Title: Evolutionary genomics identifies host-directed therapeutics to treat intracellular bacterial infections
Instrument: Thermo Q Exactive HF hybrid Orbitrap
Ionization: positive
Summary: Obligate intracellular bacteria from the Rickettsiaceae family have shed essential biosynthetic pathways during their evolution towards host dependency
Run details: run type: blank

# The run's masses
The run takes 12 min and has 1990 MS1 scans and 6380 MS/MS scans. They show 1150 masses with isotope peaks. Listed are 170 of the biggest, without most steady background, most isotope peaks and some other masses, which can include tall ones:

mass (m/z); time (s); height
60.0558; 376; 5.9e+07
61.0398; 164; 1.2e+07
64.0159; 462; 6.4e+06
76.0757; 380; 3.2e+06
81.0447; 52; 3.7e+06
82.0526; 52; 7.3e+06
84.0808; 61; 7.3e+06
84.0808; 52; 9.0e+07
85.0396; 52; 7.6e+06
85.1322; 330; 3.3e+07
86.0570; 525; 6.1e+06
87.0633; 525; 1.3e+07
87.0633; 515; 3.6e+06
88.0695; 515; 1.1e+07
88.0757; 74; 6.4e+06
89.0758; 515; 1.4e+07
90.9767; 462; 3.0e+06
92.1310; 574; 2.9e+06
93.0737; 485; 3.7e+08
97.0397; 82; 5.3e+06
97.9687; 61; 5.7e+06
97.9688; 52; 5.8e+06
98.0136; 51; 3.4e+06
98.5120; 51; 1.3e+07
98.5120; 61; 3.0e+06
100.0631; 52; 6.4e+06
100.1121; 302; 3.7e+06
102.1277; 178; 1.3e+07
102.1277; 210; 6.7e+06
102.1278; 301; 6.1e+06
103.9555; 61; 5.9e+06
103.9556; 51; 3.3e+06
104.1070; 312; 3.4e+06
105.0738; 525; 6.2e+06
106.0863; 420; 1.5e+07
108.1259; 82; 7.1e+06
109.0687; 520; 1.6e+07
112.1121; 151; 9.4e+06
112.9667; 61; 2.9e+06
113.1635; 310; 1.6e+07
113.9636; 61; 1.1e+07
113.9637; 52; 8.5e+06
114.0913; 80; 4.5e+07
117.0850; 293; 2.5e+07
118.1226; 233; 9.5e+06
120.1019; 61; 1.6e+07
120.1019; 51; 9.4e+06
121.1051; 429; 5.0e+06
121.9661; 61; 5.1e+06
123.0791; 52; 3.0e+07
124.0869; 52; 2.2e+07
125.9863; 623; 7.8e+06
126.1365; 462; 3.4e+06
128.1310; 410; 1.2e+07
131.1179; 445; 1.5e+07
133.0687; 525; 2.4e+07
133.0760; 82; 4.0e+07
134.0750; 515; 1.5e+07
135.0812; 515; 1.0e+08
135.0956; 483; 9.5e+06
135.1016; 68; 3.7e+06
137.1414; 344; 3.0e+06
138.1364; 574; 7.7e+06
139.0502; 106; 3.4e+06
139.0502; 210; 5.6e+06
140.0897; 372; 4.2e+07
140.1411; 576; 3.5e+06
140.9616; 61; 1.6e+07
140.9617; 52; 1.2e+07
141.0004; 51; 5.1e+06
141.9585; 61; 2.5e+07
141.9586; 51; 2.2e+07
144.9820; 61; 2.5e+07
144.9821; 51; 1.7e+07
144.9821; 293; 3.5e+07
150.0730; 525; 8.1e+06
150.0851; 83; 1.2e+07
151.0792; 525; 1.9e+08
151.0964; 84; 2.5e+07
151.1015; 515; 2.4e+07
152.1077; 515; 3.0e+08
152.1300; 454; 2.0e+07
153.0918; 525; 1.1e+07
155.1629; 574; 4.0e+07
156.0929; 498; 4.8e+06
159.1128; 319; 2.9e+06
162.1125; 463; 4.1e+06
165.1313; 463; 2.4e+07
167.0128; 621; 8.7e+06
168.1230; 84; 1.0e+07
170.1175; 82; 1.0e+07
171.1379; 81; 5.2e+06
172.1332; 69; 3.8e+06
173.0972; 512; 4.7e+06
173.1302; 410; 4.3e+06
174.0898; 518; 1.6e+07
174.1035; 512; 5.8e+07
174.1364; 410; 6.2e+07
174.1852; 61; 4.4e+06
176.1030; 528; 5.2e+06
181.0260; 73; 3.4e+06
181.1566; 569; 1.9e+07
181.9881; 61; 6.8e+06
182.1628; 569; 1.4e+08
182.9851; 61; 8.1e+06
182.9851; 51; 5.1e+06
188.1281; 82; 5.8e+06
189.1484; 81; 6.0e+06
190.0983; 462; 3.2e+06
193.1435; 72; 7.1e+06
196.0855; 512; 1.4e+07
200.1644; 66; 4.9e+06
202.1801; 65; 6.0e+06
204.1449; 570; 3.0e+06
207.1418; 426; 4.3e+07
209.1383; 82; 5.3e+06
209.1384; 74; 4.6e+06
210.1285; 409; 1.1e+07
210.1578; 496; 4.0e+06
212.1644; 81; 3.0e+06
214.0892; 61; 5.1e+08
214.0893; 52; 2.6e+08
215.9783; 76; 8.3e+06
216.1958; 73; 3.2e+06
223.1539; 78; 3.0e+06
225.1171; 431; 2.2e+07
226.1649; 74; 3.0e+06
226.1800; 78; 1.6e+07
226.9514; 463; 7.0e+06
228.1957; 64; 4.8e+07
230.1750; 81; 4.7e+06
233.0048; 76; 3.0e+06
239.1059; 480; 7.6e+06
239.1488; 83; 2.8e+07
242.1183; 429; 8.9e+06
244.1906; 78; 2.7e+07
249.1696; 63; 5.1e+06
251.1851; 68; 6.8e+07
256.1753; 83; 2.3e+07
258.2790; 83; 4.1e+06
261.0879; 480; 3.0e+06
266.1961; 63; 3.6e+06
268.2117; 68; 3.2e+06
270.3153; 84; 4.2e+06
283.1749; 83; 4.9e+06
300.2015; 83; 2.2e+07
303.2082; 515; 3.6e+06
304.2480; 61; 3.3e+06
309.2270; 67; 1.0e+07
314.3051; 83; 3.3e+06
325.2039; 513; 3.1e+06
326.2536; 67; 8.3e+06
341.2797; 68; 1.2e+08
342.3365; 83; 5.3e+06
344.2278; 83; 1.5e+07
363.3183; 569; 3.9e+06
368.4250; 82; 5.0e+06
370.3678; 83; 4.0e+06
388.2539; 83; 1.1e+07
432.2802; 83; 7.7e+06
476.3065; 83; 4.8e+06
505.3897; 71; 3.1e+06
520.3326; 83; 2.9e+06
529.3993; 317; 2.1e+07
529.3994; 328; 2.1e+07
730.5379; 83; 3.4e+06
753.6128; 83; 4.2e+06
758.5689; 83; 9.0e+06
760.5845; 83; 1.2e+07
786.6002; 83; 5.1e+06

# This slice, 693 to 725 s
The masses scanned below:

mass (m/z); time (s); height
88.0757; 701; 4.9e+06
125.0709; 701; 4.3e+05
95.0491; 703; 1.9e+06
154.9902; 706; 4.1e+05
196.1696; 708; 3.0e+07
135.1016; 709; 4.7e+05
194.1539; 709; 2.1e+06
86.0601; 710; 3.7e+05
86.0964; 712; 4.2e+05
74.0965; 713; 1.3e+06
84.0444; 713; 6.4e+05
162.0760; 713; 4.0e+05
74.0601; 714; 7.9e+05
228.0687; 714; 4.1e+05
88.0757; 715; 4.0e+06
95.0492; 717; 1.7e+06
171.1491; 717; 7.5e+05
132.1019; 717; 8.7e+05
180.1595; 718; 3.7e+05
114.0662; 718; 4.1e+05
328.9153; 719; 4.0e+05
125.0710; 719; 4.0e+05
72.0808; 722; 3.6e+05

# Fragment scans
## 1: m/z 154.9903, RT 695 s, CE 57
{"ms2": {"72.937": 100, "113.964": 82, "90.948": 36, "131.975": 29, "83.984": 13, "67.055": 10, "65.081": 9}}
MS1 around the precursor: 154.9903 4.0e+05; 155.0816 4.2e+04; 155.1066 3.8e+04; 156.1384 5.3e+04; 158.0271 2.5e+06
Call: Reads as inorganic or metal-containing ion.

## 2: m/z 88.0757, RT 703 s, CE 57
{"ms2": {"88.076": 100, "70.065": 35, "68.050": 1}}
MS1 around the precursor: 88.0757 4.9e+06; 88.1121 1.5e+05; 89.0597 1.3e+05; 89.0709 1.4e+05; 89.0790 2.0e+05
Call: C4H10NO+; most likely C4H9NO as [M+H]+. No structure assigned.
Ranked candidates for C4H9NO [M+H]+:
  2-(1-Aziridinyl)ethanol, OCCN1CC1: 0.28
  (1-methylaziridin-2-yl)methanol, CN1CC1CO: 0.05
  2-(methylamino)prop-2-en-1-ol, C=C(CO)NC: 0.04
  other: 0.63
Peak assignments:
  70.065 = C4H8N+
  88.076 = C4H10NO+ precursor

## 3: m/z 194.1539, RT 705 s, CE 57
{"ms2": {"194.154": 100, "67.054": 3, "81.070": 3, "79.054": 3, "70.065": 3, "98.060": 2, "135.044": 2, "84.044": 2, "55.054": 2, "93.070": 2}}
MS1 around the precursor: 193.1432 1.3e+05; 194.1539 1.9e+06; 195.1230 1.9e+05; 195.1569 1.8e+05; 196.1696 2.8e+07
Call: C12H20NO+; most likely C12H19NO as [M+H]+. No structure assigned.
Ranked candidates for C12H19NO [M+H]+:
  1-azatricyclo[7.3.1.05,13]tridecan-2-one, O=C1CCC2CCCC3CCCN1C32: 0.15
  4-methyl-9-azatricyclo[7.3.0.03,5]dodecan-8-one, CC1C2CCC(=O)N3CCCC3CC12: 0.06
  C=CCC1CCCC(=O)N2CCCC12: 0.05
  other: 0.74
Peak assignments:
  55.054 = C4H7+
  67.054 = C5H7+
  70.065 = C4H8N+
  79.054 = C6H7+
  81.070 = C6H9+
  84.044 = C4H6NO+
  93.070 = C7H9+
  98.060 = C5H8NO+
  194.154 = C12H20NO+ precursor

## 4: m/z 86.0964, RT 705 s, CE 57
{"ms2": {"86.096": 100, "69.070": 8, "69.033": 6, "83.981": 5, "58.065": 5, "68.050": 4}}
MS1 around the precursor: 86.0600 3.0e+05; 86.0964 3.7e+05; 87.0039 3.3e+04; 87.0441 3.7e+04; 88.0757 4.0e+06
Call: C5H12N+; most likely C5H11N as [M+H]+. No structure assigned.

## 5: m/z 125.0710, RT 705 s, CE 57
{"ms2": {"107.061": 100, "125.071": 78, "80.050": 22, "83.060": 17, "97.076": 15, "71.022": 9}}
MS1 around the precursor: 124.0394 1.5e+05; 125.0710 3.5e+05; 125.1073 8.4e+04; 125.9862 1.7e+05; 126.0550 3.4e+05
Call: C6H9N2O+; most likely C6H8N2O as [M+H]+. No structure assigned.
Peak assignments:
  80.050 = C5H6N+
  83.060 = C4H7N2+
  97.076 = C5H9N2+
  107.061 = C6H7N2+
  125.071 = C6H9N2O+ precursor

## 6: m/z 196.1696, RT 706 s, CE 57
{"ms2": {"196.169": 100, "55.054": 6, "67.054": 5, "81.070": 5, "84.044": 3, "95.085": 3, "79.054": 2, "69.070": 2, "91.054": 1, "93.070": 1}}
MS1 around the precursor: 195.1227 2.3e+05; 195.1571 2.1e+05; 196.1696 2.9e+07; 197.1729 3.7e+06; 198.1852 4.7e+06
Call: C12H22NO+; most likely C12H21NO as [M+H]+. No structure assigned.
Ranked candidates for C12H21NO [M+H]+:
  5-[(E)-oct-1-enyl]pyrrolidin-2-one, CCCCCCC=CC1CCC(=O)N1: 0.17
  other: 0.83
Peak assignments:
  55.054 = C4H7+
  67.054 = C5H7+
  69.070 = C5H9+
  79.054 = C6H7+
  81.070 = C6H9+
  84.044 = C4H6NO+
  91.054 = C7H7+
  93.070 = C7H9+
  95.085 = C7H11+
  196.169 = C12H22NO+ precursor

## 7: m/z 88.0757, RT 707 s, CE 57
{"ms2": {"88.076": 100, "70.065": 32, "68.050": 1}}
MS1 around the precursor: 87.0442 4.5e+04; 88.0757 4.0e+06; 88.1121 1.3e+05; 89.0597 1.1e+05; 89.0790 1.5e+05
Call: C4H10NO+; most likely C4H9NO as [M+H]+. No structure assigned.
Ranked candidates:
  2-(1-Aziridinyl)ethanol, OCCN1CC1 as [M+H]+: 0.18
  Morpholine, C1COCCN1 as [M+H]+: 0.06
  Diethanolamine, OCCNCCO as [M+H-H2O]+: 0.05
  pyrrolidin-3-ol, OC1CCNC1 as [M+H]+: 0.04
  other: 0.67
Peak assignments:
  70.065 = C4H8N+
  88.076 = C4H10NO+ precursor

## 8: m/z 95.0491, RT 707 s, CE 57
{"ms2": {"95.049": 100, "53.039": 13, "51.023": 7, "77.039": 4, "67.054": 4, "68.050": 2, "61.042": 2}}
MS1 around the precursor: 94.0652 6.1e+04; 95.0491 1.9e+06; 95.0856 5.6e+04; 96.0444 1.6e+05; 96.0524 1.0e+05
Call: Ion formula C6H7O+; adduct and structure open.
Peak assignments:
  51.023 = C4H3+
  53.039 = C4H5+
  67.054 = C5H7+
  77.039 = C6H5+
  95.049 = C6H7O+ precursor

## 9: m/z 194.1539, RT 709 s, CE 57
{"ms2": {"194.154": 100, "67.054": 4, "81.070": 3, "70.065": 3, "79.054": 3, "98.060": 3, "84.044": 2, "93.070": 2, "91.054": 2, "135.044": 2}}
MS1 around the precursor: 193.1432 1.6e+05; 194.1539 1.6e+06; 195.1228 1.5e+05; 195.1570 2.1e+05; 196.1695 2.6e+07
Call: C12H20NO+; most likely C12H19NO as [M+H]+. No structure assigned.
Ranked candidates for C12H19NO [M+H]+:
  1-azatricyclo[7.3.1.05,13]tridecan-2-one, O=C1CCC2CCCC3CCCN1C32: 0.15
  4-methyl-9-azatricyclo[7.3.0.03,5]dodecan-8-one, CC1C2CCC(=O)N3CCCC3CC12: 0.06
  C=CCC1CCCC(=O)N2CCCC12: 0.05
  other: 0.74
Peak assignments:
  67.054 = C5H7+
  70.065 = C4H8N+
  79.054 = C6H7+
  81.070 = C6H9+
  84.044 = C4H6NO+
  91.054 = C7H7+
  93.070 = C7H9+
  98.060 = C5H8NO+
  194.154 = C12H20NO+ precursor

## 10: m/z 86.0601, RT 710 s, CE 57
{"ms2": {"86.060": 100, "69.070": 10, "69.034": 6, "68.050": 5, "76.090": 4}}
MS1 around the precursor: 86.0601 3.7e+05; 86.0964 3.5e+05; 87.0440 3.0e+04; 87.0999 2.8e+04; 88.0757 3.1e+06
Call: Ion formula C4H8NO+; adduct and structure open.

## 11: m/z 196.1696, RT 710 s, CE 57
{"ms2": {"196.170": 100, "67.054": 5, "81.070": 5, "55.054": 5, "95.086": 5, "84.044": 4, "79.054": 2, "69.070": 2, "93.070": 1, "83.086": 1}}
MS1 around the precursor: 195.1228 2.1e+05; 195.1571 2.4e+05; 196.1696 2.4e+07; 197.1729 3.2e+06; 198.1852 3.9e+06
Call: C12H22NO+; most likely C12H21NO as [M+H]+. No structure assigned.
Ranked candidates for C12H21NO [M+H]+:
  5-[(E)-oct-1-enyl]pyrrolidin-2-one, CCCCCCC=CC1CCC(=O)N1: 0.17
  other: 0.83
Peak assignments:
  55.054 = C4H7+
  67.054 = C5H7+
  69.070 = C5H9+
  79.054 = C6H7+
  81.070 = C6H9+
  83.086 = C6H11+
  84.044 = C4H6NO+
  93.070 = C7H9+
  95.086 = C7H11+
  196.170 = C12H22NO+ precursor

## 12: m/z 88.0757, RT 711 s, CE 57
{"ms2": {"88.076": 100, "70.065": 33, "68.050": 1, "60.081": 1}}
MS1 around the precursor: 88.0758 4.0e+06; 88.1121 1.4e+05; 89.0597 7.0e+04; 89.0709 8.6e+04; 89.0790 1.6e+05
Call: C4H10NO+; most likely C4H9NO as [M+H]+. No structure assigned.
Ranked candidates for C4H9NO [M+H]+:
  Morpholine, C1COCCN1: 0.22
  2-(1-Aziridinyl)ethanol, OCCN1CC1: 0.06
  other: 0.72
Peak assignments:
  70.065 = C4H8N+
  88.076 = C4H10NO+ precursor

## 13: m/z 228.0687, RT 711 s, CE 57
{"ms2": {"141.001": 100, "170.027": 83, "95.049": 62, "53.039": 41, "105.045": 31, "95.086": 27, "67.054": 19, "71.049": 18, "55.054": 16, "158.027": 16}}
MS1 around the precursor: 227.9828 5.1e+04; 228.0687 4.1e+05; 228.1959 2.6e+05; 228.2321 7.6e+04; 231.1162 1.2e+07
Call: C10H14NO3S+; most likely C10H13NO3S as [M+H]+. No structure assigned.
Ranked candidates for C10H13NO3S [M+H]+:
  N-(3-oxobutyl)benzenesulfonamide, CC(=O)CCNS(=O)(=O)c1ccccc1: 0.24
  other: 0.76
Peak assignments:
  53.039 = C4H5+
  55.054 = C4H7+
  67.054 = C5H7+
  71.049 = C4H7O+
  95.049 = C6H7O+
  95.086 = C7H11+
  141.001 = C6H5O2S+
  158.027 = C6H8NO2S+
  170.027 = C7H8NO2S+

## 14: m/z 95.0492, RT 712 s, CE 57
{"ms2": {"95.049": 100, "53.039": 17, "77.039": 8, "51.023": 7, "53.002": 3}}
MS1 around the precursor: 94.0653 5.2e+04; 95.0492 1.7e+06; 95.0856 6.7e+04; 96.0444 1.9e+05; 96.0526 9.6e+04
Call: Ion formula C6H7O+; adduct and structure open. Possibly formed in the source.
Peak assignments:
  51.023 = C4H3+
  53.002 = C3HO+
  53.039 = C4H5+
  77.039 = C6H5+
  95.049 = C6H7O+ precursor

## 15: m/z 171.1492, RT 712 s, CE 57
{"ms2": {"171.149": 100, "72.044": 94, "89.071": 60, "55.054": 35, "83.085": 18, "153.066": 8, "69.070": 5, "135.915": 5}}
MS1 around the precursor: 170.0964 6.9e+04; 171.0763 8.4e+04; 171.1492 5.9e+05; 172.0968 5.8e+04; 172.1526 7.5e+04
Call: C9H19N2O+; most likely C9H18N2O as [M+H]+. No structure assigned.
Ranked candidates for C9H18N2O [M+H]+:
  3-Cyclohexyl-1,1-dimethylurea, CN(C)C(=O)NC1CCCCC1: 0.27
  other: 0.73
Peak assignments:
  55.054 = C4H7+
  69.070 = C5H9+
  72.044 = C3H6NO+
  83.085 = C6H11+
  89.071 = C3H9N2O+
  171.149 = C9H19N2O+ precursor

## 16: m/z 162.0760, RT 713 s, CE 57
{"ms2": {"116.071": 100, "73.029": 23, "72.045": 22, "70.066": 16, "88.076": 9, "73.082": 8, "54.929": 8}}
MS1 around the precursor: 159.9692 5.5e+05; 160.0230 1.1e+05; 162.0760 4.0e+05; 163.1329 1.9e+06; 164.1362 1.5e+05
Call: C6H12NO4+; most likely C6H11NO4 as [M+H]+. No structure assigned.
Peak assignments:
  70.066 = C4H8N+
  72.045 = C3H6NO+
  73.029 = C3H5O2+
  88.076 = C4H10NO+
  116.071 = C5H10NO2+

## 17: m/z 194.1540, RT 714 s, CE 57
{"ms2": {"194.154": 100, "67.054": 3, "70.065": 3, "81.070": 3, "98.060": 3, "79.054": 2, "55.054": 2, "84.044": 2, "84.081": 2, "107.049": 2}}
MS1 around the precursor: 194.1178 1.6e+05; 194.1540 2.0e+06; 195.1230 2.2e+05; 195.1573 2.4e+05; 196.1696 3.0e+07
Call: C12H20NO+; most likely C12H19NO as [M+H]+. No structure assigned.
Ranked candidates for C12H19NO [M+H]+:
  1-azatricyclo[7.3.1.05,13]tridecan-2-one, O=C1CCC2CCCC3CCCN1C32: 0.15
  4-methyl-9-azatricyclo[7.3.0.03,5]dodecan-8-one, CC1C2CCC(=O)N3CCCC3CC12: 0.06
  C=CCC1CCCC(=O)N2CCCC12: 0.05
  other: 0.74
Peak assignments:
  55.054 = C4H7+
  67.054 = C5H7+
  70.065 = C4H8N+
  79.054 = C6H7+
  81.070 = C6H9+
  84.044 = C4H6NO+
  84.081 = C5H10N+
  98.060 = C5H8NO+
  107.049 = C7H7O+
  194.154 = C12H20NO+ precursor

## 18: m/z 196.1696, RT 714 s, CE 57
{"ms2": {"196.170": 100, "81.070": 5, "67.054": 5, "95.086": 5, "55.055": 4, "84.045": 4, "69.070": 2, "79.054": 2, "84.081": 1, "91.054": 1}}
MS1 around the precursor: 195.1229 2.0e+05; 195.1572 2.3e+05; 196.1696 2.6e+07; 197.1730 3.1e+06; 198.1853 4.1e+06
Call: Ion formula C12H22NO+; adduct and structure open.
Peak assignments:
  55.055 = C4H7+
  67.054 = C5H7+
  69.070 = C5H9+
  79.054 = C6H7+
  81.070 = C6H9+
  84.045 = C4H6NO+
  84.081 = C5H10N+
  91.054 = C7H7+
  95.086 = C7H11+
  196.170 = C12H22NO+ precursor

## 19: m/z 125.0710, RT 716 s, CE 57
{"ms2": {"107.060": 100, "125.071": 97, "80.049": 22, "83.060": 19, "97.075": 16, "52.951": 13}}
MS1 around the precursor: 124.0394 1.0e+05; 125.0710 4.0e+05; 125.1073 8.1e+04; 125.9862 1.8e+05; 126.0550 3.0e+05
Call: Ion formula C6H9N2O+; adduct and structure open.
Peak assignments:
  80.049 = C5H6N+
  83.060 = C4H7N2+
  97.075 = C5H9N2+
  107.060 = C6H7N2+
  125.071 = C6H9N2O+ precursor

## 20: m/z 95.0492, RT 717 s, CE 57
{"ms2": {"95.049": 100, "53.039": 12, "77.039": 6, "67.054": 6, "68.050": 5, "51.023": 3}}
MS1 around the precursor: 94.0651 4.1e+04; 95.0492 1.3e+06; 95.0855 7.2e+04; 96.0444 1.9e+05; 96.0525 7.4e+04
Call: C6H7O+; most likely C6H6O as [M+H]+. No structure assigned.
Ranked candidates for C6H6O [M+H]+:
  Phenol, Oc1ccccc1: 0.42
  other: 0.58
Peak assignments:
  51.023 = C4H3+
  53.039 = C4H5+
  67.054 = C5H7+
  77.039 = C6H5+
  95.049 = C6H7O+ precursor

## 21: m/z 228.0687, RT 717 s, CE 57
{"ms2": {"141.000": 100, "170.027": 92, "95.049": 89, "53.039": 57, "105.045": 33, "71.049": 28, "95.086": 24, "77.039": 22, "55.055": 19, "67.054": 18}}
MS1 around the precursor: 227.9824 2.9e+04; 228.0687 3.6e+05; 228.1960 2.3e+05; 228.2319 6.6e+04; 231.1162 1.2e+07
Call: C10H14NO3S+; most likely C10H13NO3S as [M+H]+. No structure assigned.
Ranked candidates for C10H13NO3S [M+H]+:
  N-(3-oxobutyl)benzenesulfonamide, CC(=O)CCNS(=O)(=O)c1ccccc1: 0.24
  other: 0.76
Peak assignments:
  53.039 = C4H5+
  55.055 = C4H7+
  67.054 = C5H7+
  71.049 = C4H7O+
  77.039 = C6H5+
  95.049 = C6H7O+
  95.086 = C7H11+
  141.000 = C6H5O2S+
  170.027 = C7H8NO2S+

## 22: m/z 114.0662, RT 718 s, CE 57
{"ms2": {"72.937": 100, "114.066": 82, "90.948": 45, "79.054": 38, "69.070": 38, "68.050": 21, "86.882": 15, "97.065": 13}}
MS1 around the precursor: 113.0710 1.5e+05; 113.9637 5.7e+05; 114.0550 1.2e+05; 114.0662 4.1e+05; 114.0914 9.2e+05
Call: Tentative composition C4H8N3O+. The spectrum may be mixed.

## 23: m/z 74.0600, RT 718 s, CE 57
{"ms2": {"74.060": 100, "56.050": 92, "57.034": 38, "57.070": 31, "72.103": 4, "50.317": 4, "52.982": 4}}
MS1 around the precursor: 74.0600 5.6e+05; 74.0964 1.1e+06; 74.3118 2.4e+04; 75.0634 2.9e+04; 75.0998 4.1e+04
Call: [M+H]+ of C3H7NO; best candidate, uncertain: Aminoacetone, CC(=O)CN. The spectrum may be mixed.
Ranked candidates for C3H7NO [M+H]+:
  Aminoacetone, CC(=O)CN: 0.51
  other: 0.49
Peak assignments:
  56.050 = C3H6N+
  57.034 = C3H5O+
  74.060 = C3H8NO+ precursor

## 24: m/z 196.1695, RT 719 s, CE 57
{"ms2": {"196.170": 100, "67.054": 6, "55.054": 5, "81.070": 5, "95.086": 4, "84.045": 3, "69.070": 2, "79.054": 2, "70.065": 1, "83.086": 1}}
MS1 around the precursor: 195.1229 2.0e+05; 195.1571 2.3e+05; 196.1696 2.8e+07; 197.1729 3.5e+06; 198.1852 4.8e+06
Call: C12H22NO+; most likely C12H21NO as [M+H]+. No structure assigned.
Ranked candidates for C12H21NO [M+H]+:
  5-[(E)-oct-1-enyl]pyrrolidin-2-one, CCCCCCC=CC1CCC(=O)N1: 0.16
  other: 0.84
Peak assignments:
  55.054 = C4H7+
  67.054 = C5H7+
  69.070 = C5H9+
  70.065 = C4H8N+
  79.054 = C6H7+
  81.070 = C6H9+
  83.086 = C6H11+
  84.045 = C4H6NO+
  95.086 = C7H11+
  196.170 = C12H22NO+ precursor

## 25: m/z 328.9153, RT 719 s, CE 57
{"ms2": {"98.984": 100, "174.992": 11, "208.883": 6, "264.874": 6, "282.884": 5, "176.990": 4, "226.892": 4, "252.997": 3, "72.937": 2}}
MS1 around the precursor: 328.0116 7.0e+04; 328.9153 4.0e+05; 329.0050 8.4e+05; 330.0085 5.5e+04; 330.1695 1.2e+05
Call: Reads as inorganic or metal-containing ion. The spectrum may be mixed.

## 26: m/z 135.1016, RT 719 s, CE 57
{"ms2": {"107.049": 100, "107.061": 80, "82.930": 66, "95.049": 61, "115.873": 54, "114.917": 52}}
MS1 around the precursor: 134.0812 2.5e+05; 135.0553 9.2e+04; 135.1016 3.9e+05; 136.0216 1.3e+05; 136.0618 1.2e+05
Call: Ion formula C6H15O3+; adduct and structure open. This scan alone may not settle the call. Much of the strong signal is not assigned to this ion.

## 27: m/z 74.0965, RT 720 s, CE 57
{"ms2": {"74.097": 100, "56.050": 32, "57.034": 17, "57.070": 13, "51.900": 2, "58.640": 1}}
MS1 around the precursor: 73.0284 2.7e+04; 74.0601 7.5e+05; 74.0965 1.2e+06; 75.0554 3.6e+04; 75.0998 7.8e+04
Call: Tentative composition C4H12N+.

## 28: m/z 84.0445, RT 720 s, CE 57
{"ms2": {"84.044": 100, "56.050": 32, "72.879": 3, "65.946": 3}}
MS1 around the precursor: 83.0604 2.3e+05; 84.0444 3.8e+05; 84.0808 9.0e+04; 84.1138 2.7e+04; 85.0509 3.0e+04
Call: C4H6NO+; most likely C4H5NO as [M+H]+. No structure assigned.
Peak assignments:
  56.050 = C3H6N+
  84.044 = C4H6NO+ precursor

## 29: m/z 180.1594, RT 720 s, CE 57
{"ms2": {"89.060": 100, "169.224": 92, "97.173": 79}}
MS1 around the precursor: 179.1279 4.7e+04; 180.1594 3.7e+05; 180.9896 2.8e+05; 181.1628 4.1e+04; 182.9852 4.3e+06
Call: Ion formula C8H22NO3+; adduct and structure open. This scan alone may not settle the call. Much of the strong signal is not assigned to this ion.

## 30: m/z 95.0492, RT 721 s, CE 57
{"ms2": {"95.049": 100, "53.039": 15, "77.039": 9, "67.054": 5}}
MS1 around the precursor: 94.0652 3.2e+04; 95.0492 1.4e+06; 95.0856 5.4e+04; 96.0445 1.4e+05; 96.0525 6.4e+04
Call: Ion formula C6H7O+; adduct and structure open. Possibly formed in the source.
Peak assignments:
  53.039 = C4H5+
  67.054 = C5H7+
  77.039 = C6H5+
  95.049 = C6H7O+ precursor

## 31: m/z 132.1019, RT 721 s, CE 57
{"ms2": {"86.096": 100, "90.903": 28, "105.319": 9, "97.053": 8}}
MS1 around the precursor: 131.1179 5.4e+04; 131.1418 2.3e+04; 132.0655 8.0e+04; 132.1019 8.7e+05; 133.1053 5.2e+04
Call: C6H14NO2+; most likely C6H13NO2 as [M+H]+. No structure assigned.
Peak assignments:
  86.096 = C5H12N+

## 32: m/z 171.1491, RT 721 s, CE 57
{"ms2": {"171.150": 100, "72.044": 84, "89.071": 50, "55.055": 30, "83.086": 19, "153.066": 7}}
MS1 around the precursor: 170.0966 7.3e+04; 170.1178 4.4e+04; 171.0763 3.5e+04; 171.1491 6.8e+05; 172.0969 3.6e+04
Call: C9H19N2O+; most likely C9H18N2O as [M+H]+. No structure assigned.
Ranked candidates for C9H18N2O [M+H]+:
  3-Cyclohexyl-1,1-dimethylurea, CN(C)C(=O)NC1CCCCC1: 0.29
  other: 0.71
Peak assignments:
  55.055 = C4H7+
  72.044 = C3H6NO+
  83.086 = C6H11+
  89.071 = C3H9N2O+
  171.150 = C9H19N2O+ precursor

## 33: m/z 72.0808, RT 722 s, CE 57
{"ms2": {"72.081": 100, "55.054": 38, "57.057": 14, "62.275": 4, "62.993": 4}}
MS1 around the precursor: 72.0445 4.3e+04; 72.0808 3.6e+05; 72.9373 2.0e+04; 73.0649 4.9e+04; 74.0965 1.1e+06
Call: C4H10N+; most likely C4H9N as [M+H]+. No structure assigned.
Ranked candidates for C4H9N [M+H]+:
  Pyrrolidine, C1CCNC1: 0.28
  other: 0.72
Peak assignments:
  55.054 = C4H7+
  72.081 = C4H10N+ precursor

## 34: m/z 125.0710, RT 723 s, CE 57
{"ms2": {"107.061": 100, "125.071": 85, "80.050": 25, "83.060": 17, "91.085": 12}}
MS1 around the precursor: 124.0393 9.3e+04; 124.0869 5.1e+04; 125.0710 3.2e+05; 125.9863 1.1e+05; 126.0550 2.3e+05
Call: C6H9N2O+; most likely C6H8N2O as [M+H]+. No structure assigned.
Peak assignments:
  80.050 = C5H6N+
  83.060 = C4H7N2+
  107.061 = C6H7N2+
  125.071 = C6H9N2O+ precursor

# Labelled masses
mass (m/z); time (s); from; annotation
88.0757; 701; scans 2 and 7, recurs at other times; probably C4H9NO [M+H]+ (perhaps background, or a peak's tail)
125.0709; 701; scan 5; probably C6H8N2O [M+H]+
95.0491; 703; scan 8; C6H7O+
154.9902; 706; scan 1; probably an inorganic or metal-containing ion
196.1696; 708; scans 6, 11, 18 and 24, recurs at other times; probably C12H21NO [M+H]+ (perhaps background, or a peak's tail)
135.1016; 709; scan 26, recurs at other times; probably C6H15O3+ (the spectrum may be mixed) (perhaps background, or a peak's tail)
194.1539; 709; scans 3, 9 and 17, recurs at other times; probably C12H19NO [M+H]+ (perhaps background, or a peak's tail)
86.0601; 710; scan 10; probably C4H8NO+
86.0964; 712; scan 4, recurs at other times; probably C5H11N [M+H]+ (perhaps background, or a peak's tail)
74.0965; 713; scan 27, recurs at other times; tentatively C4H12N+ (perhaps background, or a peak's tail)
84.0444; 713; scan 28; probably C4H5NO [M+H]+
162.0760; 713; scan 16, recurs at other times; probably C6H11NO4 [M+H]+ (perhaps background, or a peak's tail)
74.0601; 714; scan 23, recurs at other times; tentatively Aminoacetone, C3H7NO [M+H]+ (the spectrum may be mixed) (perhaps background, or a peak's tail)
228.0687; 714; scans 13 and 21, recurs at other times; probably C10H13NO3S [M+H]+ (perhaps background, or a peak's tail)
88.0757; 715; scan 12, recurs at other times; probably C4H9NO [M+H]+ (perhaps background, or a peak's tail)
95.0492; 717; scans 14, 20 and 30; probably C6H6O [M+H]+
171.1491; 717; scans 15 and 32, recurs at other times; probably C9H18N2O [M+H]+ (perhaps background, or a peak's tail)
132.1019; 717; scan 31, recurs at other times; probably C6H13NO2 [M+H]+ (perhaps background, or a peak's tail)
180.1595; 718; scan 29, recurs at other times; probably C8H22NO3+ (the spectrum may be mixed) (perhaps background, or a peak's tail)
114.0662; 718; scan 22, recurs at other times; tentatively C4H8N3O+ (the spectrum may be mixed) (perhaps background, or a peak's tail)
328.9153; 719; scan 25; probably an inorganic or metal-containing ion
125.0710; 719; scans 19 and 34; probably C6H8N2O [M+H]+
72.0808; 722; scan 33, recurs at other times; probably C4H9N [M+H]+ (perhaps background, or a peak's tail)